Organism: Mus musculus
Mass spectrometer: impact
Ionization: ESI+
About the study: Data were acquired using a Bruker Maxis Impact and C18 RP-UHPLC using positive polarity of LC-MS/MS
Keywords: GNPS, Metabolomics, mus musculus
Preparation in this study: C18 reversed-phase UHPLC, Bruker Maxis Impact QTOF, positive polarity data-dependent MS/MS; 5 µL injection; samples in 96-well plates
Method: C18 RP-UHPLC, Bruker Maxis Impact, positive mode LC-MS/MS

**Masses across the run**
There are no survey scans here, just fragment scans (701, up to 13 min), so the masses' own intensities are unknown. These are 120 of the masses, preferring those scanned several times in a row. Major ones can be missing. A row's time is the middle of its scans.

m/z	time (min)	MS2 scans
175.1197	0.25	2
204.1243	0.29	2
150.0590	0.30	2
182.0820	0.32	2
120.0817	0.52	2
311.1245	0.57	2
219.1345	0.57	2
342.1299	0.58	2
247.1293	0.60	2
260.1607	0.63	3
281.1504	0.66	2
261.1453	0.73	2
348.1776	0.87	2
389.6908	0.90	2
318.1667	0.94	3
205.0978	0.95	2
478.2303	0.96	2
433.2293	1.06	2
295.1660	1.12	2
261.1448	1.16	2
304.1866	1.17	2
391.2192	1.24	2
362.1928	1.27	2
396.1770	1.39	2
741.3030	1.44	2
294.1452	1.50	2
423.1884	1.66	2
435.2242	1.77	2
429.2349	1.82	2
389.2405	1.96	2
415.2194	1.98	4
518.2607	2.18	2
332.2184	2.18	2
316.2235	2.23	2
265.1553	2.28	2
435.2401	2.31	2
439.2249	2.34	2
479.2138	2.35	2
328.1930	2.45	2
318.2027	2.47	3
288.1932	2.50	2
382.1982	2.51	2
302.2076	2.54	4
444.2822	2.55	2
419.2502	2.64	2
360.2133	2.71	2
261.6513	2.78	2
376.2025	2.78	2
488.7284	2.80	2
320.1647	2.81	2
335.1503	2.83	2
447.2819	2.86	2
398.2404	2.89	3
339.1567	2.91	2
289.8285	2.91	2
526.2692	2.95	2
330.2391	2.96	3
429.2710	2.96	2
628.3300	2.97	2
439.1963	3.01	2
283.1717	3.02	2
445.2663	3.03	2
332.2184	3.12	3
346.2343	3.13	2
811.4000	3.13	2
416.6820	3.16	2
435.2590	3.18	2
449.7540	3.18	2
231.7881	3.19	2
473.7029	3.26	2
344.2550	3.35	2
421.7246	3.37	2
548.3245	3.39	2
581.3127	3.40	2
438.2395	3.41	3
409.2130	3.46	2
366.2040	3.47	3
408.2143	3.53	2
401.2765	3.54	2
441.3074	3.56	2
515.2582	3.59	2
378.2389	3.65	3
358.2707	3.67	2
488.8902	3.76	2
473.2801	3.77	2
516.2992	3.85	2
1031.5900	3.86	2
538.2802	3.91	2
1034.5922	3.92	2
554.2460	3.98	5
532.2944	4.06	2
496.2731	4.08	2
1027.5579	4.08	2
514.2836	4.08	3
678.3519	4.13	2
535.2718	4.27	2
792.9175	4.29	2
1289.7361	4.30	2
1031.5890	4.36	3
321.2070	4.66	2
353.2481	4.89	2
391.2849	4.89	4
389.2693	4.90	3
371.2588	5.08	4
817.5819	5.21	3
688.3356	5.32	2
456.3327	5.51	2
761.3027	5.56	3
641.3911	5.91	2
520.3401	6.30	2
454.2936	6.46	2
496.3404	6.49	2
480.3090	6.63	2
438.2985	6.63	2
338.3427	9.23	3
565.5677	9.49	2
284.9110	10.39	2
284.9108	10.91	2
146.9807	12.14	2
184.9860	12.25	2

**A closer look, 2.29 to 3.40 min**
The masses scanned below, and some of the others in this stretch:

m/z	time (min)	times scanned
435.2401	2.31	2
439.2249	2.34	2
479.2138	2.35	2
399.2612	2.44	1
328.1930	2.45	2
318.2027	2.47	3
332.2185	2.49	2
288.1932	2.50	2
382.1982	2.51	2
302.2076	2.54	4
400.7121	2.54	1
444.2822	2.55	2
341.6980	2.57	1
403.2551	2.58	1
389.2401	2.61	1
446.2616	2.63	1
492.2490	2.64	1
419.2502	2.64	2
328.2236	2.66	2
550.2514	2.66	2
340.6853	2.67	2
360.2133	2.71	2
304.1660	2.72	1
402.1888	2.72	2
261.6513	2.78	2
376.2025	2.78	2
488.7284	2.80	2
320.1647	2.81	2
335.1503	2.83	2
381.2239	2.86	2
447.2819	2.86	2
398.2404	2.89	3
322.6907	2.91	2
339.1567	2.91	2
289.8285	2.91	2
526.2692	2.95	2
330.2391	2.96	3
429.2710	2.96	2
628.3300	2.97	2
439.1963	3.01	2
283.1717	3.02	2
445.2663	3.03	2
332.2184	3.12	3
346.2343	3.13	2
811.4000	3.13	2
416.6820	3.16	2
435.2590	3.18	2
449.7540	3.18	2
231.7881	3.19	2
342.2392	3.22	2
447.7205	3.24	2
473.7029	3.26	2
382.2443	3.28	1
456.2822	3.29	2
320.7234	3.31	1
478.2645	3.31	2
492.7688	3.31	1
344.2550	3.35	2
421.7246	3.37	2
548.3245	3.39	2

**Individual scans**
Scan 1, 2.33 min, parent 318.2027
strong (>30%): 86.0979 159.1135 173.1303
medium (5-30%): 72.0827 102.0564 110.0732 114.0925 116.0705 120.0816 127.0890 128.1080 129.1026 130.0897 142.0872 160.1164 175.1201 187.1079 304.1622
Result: Likely formula C14H27N3O5 ([M+H]+, ion C14H28N3O5+). Class: Carboxylic acids and derivatives.
Annotated peaks:
  114.0925 = C6H12NO+
  116.0705 = C5H10NO2+
  128.1080 = C7H14NO+
  142.0872 = C7H12NO2+
  159.1135 = C7H15N2O2+
  187.1079 = C8H15N2O3+
Structure candidates for C14H27N3O5 [M+H]+, most likely first:
  Ser-Val-Ile, CCC(C)C(NC(=O)C(NC(=O)C(N)CO)C(C)C)C(=O)O, p=20%
  Ser-Val-Leu, CC(C)CC(NC(=O)C(NC(=O)C(N)CO)C(C)C)C(=O)O, p=15%
  Ser-Leu-Val, CC(C)CC(NC(=O)C(N)CO)C(=O)NC(C(=O)O)C(C)C, p=7%
  other, p=58%

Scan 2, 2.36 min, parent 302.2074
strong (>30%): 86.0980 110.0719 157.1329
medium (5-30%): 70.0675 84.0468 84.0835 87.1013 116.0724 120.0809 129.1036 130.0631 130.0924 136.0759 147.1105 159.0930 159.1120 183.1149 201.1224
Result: The ion is C14H28N3O4+. A better scan would help confirm this. Some main peaks are unassigned, so the spectrum may be mixed.

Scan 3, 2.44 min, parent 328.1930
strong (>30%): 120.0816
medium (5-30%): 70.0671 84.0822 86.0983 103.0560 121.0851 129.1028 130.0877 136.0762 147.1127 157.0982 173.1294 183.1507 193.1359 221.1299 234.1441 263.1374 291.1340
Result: Formula: undetermined. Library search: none.

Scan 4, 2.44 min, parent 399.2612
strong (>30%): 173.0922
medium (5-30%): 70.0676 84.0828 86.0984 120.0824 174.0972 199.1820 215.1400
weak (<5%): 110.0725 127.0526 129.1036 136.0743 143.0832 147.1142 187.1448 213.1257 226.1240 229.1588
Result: Likely formula C19H34N4O5 ([M+H]+, ion C19H35N4O5+).
Annotated peaks:
  110.0725 = C5H8N3+
  173.0922 = C7H13N2O3+
  199.1820 = C11H23N2O+
  215.1400 = C10H19N2O3+

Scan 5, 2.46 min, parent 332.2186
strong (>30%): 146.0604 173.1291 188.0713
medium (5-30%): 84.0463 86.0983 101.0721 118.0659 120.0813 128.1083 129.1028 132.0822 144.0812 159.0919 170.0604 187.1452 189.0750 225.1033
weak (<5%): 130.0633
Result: Best ion formula, uncertain: C15H30N3O5+.
Annotated peaks:
  101.0721 = C4H9N2O+
  118.0659 = C8H8N+
  128.1083 = C7H14NO+
  132.0822 = C9H10N+
  144.0812 = C10H10N+
  146.0604 = C9H8NO+
  159.0919 = C10H11N2+
  170.0604 = C11H8NO+
  173.1291 = C8H17N2O2+
  187.1452 = C9H19N2O2+

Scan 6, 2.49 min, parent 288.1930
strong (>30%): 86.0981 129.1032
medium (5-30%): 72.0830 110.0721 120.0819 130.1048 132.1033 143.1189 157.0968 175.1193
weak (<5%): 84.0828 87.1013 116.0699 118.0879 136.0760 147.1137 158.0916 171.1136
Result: Likely formula C13H25N3O4 ([M+H]+, ion C13H26N3O4+). A better scan would help confirm this.
Annotated peaks:
  110.0721 = C5H8N3+
  132.1033 = C6H14NO2+
  143.1189 = C7H15N2O+
Structure candidates for C13H25N3O4 [M+H]+, most likely first:
  Gly-Val-Ile, CCC(C)C(NC(=O)C(NC(=O)CN)C(C)C)C(=O)O, p=8%
  Gly-Val-Leu, CC(C)CC(NC(=O)C(NC(=O)CN)C(C)C)C(=O)O, p=5%
  other, p=87%

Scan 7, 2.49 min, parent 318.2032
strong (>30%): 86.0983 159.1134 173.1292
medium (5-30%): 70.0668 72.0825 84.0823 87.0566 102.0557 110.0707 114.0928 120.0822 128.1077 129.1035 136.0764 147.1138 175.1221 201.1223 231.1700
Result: Likely formula C14H27N3O5 ([M+H]+, ion C14H28N3O5+).
Annotated peaks:
  87.0566 = C3H7N2O+
  102.0557 = C4H8NO2+
  114.0928 = C6H12NO+
  128.1077 = C7H14NO+
  147.1138 = C6H15N2O2+
  159.1134 = C7H15N2O2+
  173.1292 = C8H17N2O2+
Structure candidates for C14H27N3O5 [M+H]+, most likely first:
  Ser-Val-Ile, CCC(C)C(NC(=O)C(NC(=O)C(N)CO)C(C)C)C(=O)O, p=20%
  Ser-Val-Leu, CC(C)CC(NC(=O)C(NC(=O)C(N)CO)C(C)C)C(=O)O, p=15%
  Ser-Leu-Val, CC(C)CC(NC(=O)C(N)CO)C(=O)NC(C(=O)O)C(C)C, p=7%
  other, p=58%

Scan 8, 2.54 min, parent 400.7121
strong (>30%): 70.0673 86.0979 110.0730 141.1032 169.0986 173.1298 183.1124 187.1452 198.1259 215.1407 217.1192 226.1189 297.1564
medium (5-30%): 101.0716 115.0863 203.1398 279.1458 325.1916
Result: Fragments with one fitting formula: 141.1032 C7H13N2O+, 115.0863 C5H11N2O+, 101.0716 C4H9N2O+. Formula: undetermined. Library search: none.

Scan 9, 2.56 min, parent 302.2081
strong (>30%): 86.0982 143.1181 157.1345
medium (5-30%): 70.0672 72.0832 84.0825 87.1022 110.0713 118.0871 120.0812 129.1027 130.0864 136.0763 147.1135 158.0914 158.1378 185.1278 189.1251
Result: Likely formula C14H27N3O4 ([M+H]+, ion C14H28N3O4+).
Annotated peaks:
  110.0713 = C5H8N3+
  118.0871 = C5H12NO2+
  130.0864 = C6H12NO2+
  143.1181 = C7H15N2O+
  147.1135 = C6H15N2O2+
  157.1345 = C8H17N2O+
  189.1251 = C8H17N2O3+
Structure candidates for C14H27N3O4 [M+H]+, most likely first:
  Ala-Ile-Val, CCC(C)C(NC(=O)C(C)N)C(=O)NC(C(=O)O)C(C)C, p=8%
  Ala-Val-Ile, CCC(C)C(NC(=O)C(NC(=O)C(C)N)C(C)C)C(=O)O, p=7%
  other, p=85%

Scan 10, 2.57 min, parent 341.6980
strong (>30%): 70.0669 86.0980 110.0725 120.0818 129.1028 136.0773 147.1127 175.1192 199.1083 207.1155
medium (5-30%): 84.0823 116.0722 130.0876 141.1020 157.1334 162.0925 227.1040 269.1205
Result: Fragments with one fitting formula: 130.0876 C6H12NO2+. Formula: undetermined. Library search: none.

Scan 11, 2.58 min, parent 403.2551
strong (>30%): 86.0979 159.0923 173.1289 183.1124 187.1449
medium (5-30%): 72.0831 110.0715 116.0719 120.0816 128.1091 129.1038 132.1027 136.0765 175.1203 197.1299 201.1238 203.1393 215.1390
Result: Likely formula C18H34N4O6 ([M+H]+, ion C18H35N4O6+). A better scan would help confirm this.
Annotated peaks:
  110.0715 = C5H8N3+
  116.0719 = C5H10NO2+
  132.1027 = C6H14NO2+
  159.0923 = C10H11N2+
  173.1289 = C8H17N2O2+
  175.1203 = C6H15N4O2+
  187.1449 = C9H19N2O2+
  197.1299 = C10H17N2O2+
  201.1238 = C9H17N2O3+
  203.1393 = C9H19N2O3+
  215.1390 = C10H19N2O3+

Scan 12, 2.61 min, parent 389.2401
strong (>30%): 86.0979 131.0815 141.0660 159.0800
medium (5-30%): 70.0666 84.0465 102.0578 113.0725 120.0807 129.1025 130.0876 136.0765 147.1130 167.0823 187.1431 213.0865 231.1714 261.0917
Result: Likely formula C17H32N4O6 ([M+H]+, ion C17H33N4O6+).
Annotated peaks:
  130.0876 = C6H12NO2+
  131.0815 = C5H11N2O2+
  141.0660 = C6H9N2O2+
  147.1130 = C6H15N2O2+
  159.0800 = C9H9N3+•
  167.0823 = C8H11N2O2+
  231.1714 = C11H23N2O3+
Structure candidates for C17H32N4O6 [M+H]+, most likely first:
  CC(C)CC(NC(=O)C(NC(=O)CN)C(C)O)C(=O)NC(C(=O)O)C(C)C (in silico), p=11%
  CCC(C)C(NC(=O)C(NC(=O)CN)C(C)O)C(=O)NC(C(=O)O)C(C)C (in silico), p=3%
  other, p=86%

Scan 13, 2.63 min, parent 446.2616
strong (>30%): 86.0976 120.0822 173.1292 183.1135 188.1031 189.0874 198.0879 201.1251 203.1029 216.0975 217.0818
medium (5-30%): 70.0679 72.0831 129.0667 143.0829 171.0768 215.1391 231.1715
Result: Best ion formula, uncertain: C19H36N5O7+.
Annotated peaks:
  86.0976 = C5H12N+
  129.0667 = C5H9N2O2+
  143.0829 = C6H11N2O2+
  171.0768 = C7H11N2O3+
  173.1292 = C8H17N2O2+
  183.1135 = C9H15N2O2+
  188.1031 = C7H14N3O3+
  189.0874 = C7H13N2O4+
  198.0879 = C8H12N3O3+
  201.1251 = C9H17N2O3+
  203.1029 = C8H15N2O4+
  215.1391 = C10H19N2O3+
  231.1715 = C11H23N2O3+

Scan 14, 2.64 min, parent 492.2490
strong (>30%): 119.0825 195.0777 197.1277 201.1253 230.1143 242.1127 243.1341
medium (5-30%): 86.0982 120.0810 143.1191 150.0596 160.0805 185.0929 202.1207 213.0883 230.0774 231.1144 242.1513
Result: Likely formula C20H37N5O7S ([M+H]+, ion C20H38N5O7S+).
Annotated peaks:
  119.0825 = C4H11N2O2+
  143.1191 = C7H15N2O+
  150.0596 = C5H12NO2S+
  160.0805 = C7H14NOS+
  185.0929 = C8H13N2O3+
  195.0777 = C9H11N2O3+
  197.1277 = C8H15N5O+•
  201.1253 = C9H17N2O3+
  213.0883 = C9H13N2O4+
  230.0774 = C8H12N3O5+
  230.1143 = C9H16N3O4+
  231.1144 = C13H15N2O2+
  242.1513 = C11H20N3O3+
  243.1341 = C11H19N2O4+
Structure candidates for C20H37N5O7S [M+H]+, most likely first:
  CSCCC(NC(=O)C(CC(C)C)NC(=O)C(CCC(N)=O)NC(=O)C(N)C(C)O)C(=O)O (in silico), p=8%
  CCC(C)C(NC(=O)C(CCC(N)=O)NC(=O)C(N)C(C)O)C(=O)NC(CCSC)C(=O)O (in silico), p=4%
  other, p=88%

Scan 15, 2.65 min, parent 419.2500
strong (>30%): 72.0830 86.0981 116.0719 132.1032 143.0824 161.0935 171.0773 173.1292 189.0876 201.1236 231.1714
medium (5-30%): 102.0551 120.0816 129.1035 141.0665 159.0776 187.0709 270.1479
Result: [M+H]+ of C18H34N4O7; a weak lead is CC(C)CC(NC(=O)C(NC(=O)C(NC(=O)C(N)CO)C(C)O)C(C)C)C(=O)O or something close to it.
Annotated peaks:
  102.0551 = C4H8NO2+
  116.0719 = C5H10NO2+
  132.1032 = C6H14NO2+
  141.0665 = C6H9N2O2+
  143.0824 = C6H11N2O2+
  159.0776 = C6H11N2O3+
  161.0935 = C6H13N2O3+
  171.0773 = C7H11N2O3+
  173.1292 = C8H17N2O2+
  189.0876 = C7H13N2O4+
  201.1236 = C9H17N2O3+
  231.1714 = C11H23N2O3+
Structure candidates for C18H34N4O7 [M+H]+, most likely first:
  CC(C)CC(NC(=O)C(NC(=O)C(NC(=O)C(N)CO)C(C)O)C(C)C)C(=O)O, p=22%
  CCC(C)C(NC(=O)C(NC(=O)C(NC(=O)C(N)CO)C(C)O)C(C)C)C(=O)O (in silico), p=4%
  other, p=74%

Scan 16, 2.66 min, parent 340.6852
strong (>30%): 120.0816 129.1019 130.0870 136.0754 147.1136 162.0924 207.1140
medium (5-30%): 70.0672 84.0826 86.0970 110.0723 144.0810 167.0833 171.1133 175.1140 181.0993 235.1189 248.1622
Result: Fragments with one fitting formula: 130.0870 C6H12NO2+, 86.0970 C5H12N+. Formula: undetermined. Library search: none.

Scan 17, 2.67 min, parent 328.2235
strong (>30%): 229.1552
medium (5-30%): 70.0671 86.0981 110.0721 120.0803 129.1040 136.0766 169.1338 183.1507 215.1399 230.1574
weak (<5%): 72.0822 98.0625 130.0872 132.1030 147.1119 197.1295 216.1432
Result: [M+H]+ of C16H29N3O4; a weak lead is CCC(C)C(NC(=O)C1CCCN1C(=O)C(N)C(C)C)C(=O)O or something close to it.
Annotated peaks:
  110.0721 = C5H8N3+
  169.1338 = C9H17N2O+
  183.1507 = C10H19N2O+
  215.1399 = C10H19N2O3+
  229.1552 = C11H21N2O3+
Structure candidates for C16H29N3O4 [M+H]+, most likely first:
  CCC(C)C(NC(=O)C1CCCN1C(=O)C(N)C(C)C)C(=O)O, p=32%
  Diprotin B, CC(C)CC(NC(=O)C1CCCN1C(=O)C(N)C(C)C)C(=O)O, p=21%
  Ile-Pro-Val, CCC(C)C(N)C(=O)N1CCCC1C(=O)NC(C(=O)O)C(C)C, p=4%
  other, p=43%

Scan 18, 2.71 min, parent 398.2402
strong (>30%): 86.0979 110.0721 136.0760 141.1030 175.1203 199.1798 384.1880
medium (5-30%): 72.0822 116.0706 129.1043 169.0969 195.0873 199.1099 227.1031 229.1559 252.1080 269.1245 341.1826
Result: Best ion formula, uncertain: C18H32N5O5+. The call may need more than this one scan.
Annotated peaks:
  110.0721 = C5H8N3+
  116.0706 = C5H10NO2+
  141.1030 = C7H13N2O+
  175.1203 = C6H15N4O2+
  227.1031 = C10H15N2O4+
  229.1559 = C11H21N2O3+
  269.1245 = C11H17N4O4+
  341.1826 = C15H25N4O5+

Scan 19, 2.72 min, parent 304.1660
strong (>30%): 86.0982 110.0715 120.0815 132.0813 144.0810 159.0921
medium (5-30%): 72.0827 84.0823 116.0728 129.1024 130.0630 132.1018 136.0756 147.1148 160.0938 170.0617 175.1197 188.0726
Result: [M+H]+ of C16H21N3O3; probably tryptophylvaline, CC(C)C(NC(=O)C(N)Cc1c[nH]c2ccccc12)C(=O)O or a near isomer. Class: Carboxylic acids and derivatives.
Annotated peaks:
  110.0715 = C5H8N3+
  132.0813 = C9H10N+
  132.1018 = C6H14NO2+
  144.0810 = C10H10N+
  159.0921 = C10H11N2+
  170.0617 = C11H8NO+

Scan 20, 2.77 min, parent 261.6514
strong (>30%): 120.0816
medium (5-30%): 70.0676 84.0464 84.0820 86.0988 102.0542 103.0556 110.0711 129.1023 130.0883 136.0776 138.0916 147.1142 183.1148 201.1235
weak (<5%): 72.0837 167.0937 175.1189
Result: Formula: undetermined. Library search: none.

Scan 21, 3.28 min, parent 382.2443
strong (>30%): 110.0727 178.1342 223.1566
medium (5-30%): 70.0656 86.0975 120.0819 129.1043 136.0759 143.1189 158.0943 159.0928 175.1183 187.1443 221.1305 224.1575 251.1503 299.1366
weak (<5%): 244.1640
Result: [M+H]+ of C18H31N5O4; a weak lead is CCC(C)C(NC(=O)C(Cc1cnc[nH]1)NC(=O)C(N)CC(C)C)C(=O)O or something close to it. Class: Polypeptides.
Annotated peaks:
  70.0656 = C4H8N+
  86.0975 = C5H12N+
  143.1189 = C7H15N2O+
  159.0928 = C10H11N2+
  178.1342 = C10H16N3+
  187.1443 = C9H19N2O2+
  221.1305 = C12H17N2O2+
  223.1566 = C11H19N4O+
  251.1503 = C12H19N4O2+

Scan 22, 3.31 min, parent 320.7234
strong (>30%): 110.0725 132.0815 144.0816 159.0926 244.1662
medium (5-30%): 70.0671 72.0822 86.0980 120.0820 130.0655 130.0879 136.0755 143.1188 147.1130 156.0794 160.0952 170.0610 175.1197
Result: Formula: undetermined. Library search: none.

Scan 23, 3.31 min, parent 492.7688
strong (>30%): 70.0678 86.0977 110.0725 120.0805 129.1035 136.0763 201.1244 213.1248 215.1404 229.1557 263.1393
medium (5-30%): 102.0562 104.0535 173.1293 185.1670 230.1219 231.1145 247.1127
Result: Fragments with one fitting formula: 173.1293 C8H17N2O2+, 102.0562 C4H8NO2+. Formula: undetermined. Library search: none.

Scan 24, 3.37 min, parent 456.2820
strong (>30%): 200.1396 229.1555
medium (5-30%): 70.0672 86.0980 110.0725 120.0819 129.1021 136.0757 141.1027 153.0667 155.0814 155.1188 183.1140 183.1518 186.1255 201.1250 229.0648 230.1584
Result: Likely formula C21H37N5O6 ([M+H]+, ion C21H38N5O6+).
Annotated peaks:
  110.0725 = C5H8N3+
  141.1027 = C7H13N2O+
  153.0667 = C7H9N2O2+
  155.0814 = C7H11N2O2+
  155.1188 = C8H15N2O+
  183.1140 = C9H15N2O2+
  200.1396 = C9H18N3O2+
  201.1250 = C9H17N2O3+
  229.0648 = C17H9O+
  229.1555 = C11H21N2O3+

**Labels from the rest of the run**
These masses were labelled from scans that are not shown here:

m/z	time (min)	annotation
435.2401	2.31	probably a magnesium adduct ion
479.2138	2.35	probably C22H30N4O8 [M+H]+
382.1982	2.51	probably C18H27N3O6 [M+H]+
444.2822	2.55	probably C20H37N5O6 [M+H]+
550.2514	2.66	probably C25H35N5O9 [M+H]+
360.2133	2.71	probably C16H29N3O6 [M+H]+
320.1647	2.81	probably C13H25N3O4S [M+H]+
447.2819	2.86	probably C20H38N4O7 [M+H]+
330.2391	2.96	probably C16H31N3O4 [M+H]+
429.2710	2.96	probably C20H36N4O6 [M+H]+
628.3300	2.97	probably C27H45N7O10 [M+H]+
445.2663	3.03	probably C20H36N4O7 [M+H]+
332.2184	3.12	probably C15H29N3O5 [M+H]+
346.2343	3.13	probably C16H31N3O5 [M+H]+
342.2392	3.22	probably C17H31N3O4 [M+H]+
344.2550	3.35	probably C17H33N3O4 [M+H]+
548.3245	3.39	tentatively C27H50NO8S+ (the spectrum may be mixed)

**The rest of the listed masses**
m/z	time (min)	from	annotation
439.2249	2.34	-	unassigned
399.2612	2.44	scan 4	probably C19H34N4O5 [M+H]+
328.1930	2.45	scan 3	unassigned
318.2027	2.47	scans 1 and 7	probably C14H27N3O5 [M+H]+
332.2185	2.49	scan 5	tentatively C15H30N3O5+
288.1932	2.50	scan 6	probably C13H25N3O4 [M+H]+
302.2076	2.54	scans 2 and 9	probably C14H27N3O4 [M+H]+
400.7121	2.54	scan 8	unassigned
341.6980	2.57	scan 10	unassigned
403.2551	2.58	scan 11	probably C18H34N4O6 [M+H]+
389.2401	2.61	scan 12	probably C17H32N4O6 [M+H]+
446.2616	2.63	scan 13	tentatively C19H36N5O7+
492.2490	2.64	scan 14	probably C20H37N5O7S [M+H]+
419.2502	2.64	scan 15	tentatively CC(C)CC(NC(=O)C(NC(=O)C(NC(=O)C(N)CO)C(C)O)C(C)C)C(=O)O or an isomer, C18H34N4O7 [M+H]+
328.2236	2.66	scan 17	tentatively CCC(C)C(NC(=O)C1CCCN1C(=O)C(N)C(C)C)C(=O)O or an isomer, C16H29N3O4 [M+H]+
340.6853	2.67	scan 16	unassigned
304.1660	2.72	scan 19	likely tryptophylvaline or an isomer, C16H21N3O3 [M+H]+
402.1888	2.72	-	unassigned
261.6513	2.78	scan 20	unassigned
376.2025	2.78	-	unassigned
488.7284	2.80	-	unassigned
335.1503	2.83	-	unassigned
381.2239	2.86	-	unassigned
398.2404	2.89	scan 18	tentatively C18H32N5O5+
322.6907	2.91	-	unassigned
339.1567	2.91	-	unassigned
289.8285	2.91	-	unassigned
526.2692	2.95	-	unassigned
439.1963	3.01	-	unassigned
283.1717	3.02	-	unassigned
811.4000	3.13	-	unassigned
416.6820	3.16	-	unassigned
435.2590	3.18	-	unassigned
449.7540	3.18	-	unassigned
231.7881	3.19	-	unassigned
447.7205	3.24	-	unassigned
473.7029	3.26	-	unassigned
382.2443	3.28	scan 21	tentatively CCC(C)C(NC(=O)C(Cc1cnc[nH]1)NC(=O)C(N)CC(C)C)C(=O)O or an isomer, C18H31N5O4 [M+H]+
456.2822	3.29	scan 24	probably C21H37N5O6 [M+H]+
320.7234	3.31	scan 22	unassigned
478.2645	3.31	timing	probably [M+Na]+ of the molecule that gives 456.2822 (C21H37N5O6)
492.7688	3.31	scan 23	unassigned
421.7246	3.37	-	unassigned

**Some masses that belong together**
- At 3.29 min, 2 masses probably come from one molecule, C21H37N5O6: 456.2822 [M+H]+ and 478.2645 [M+Na]+.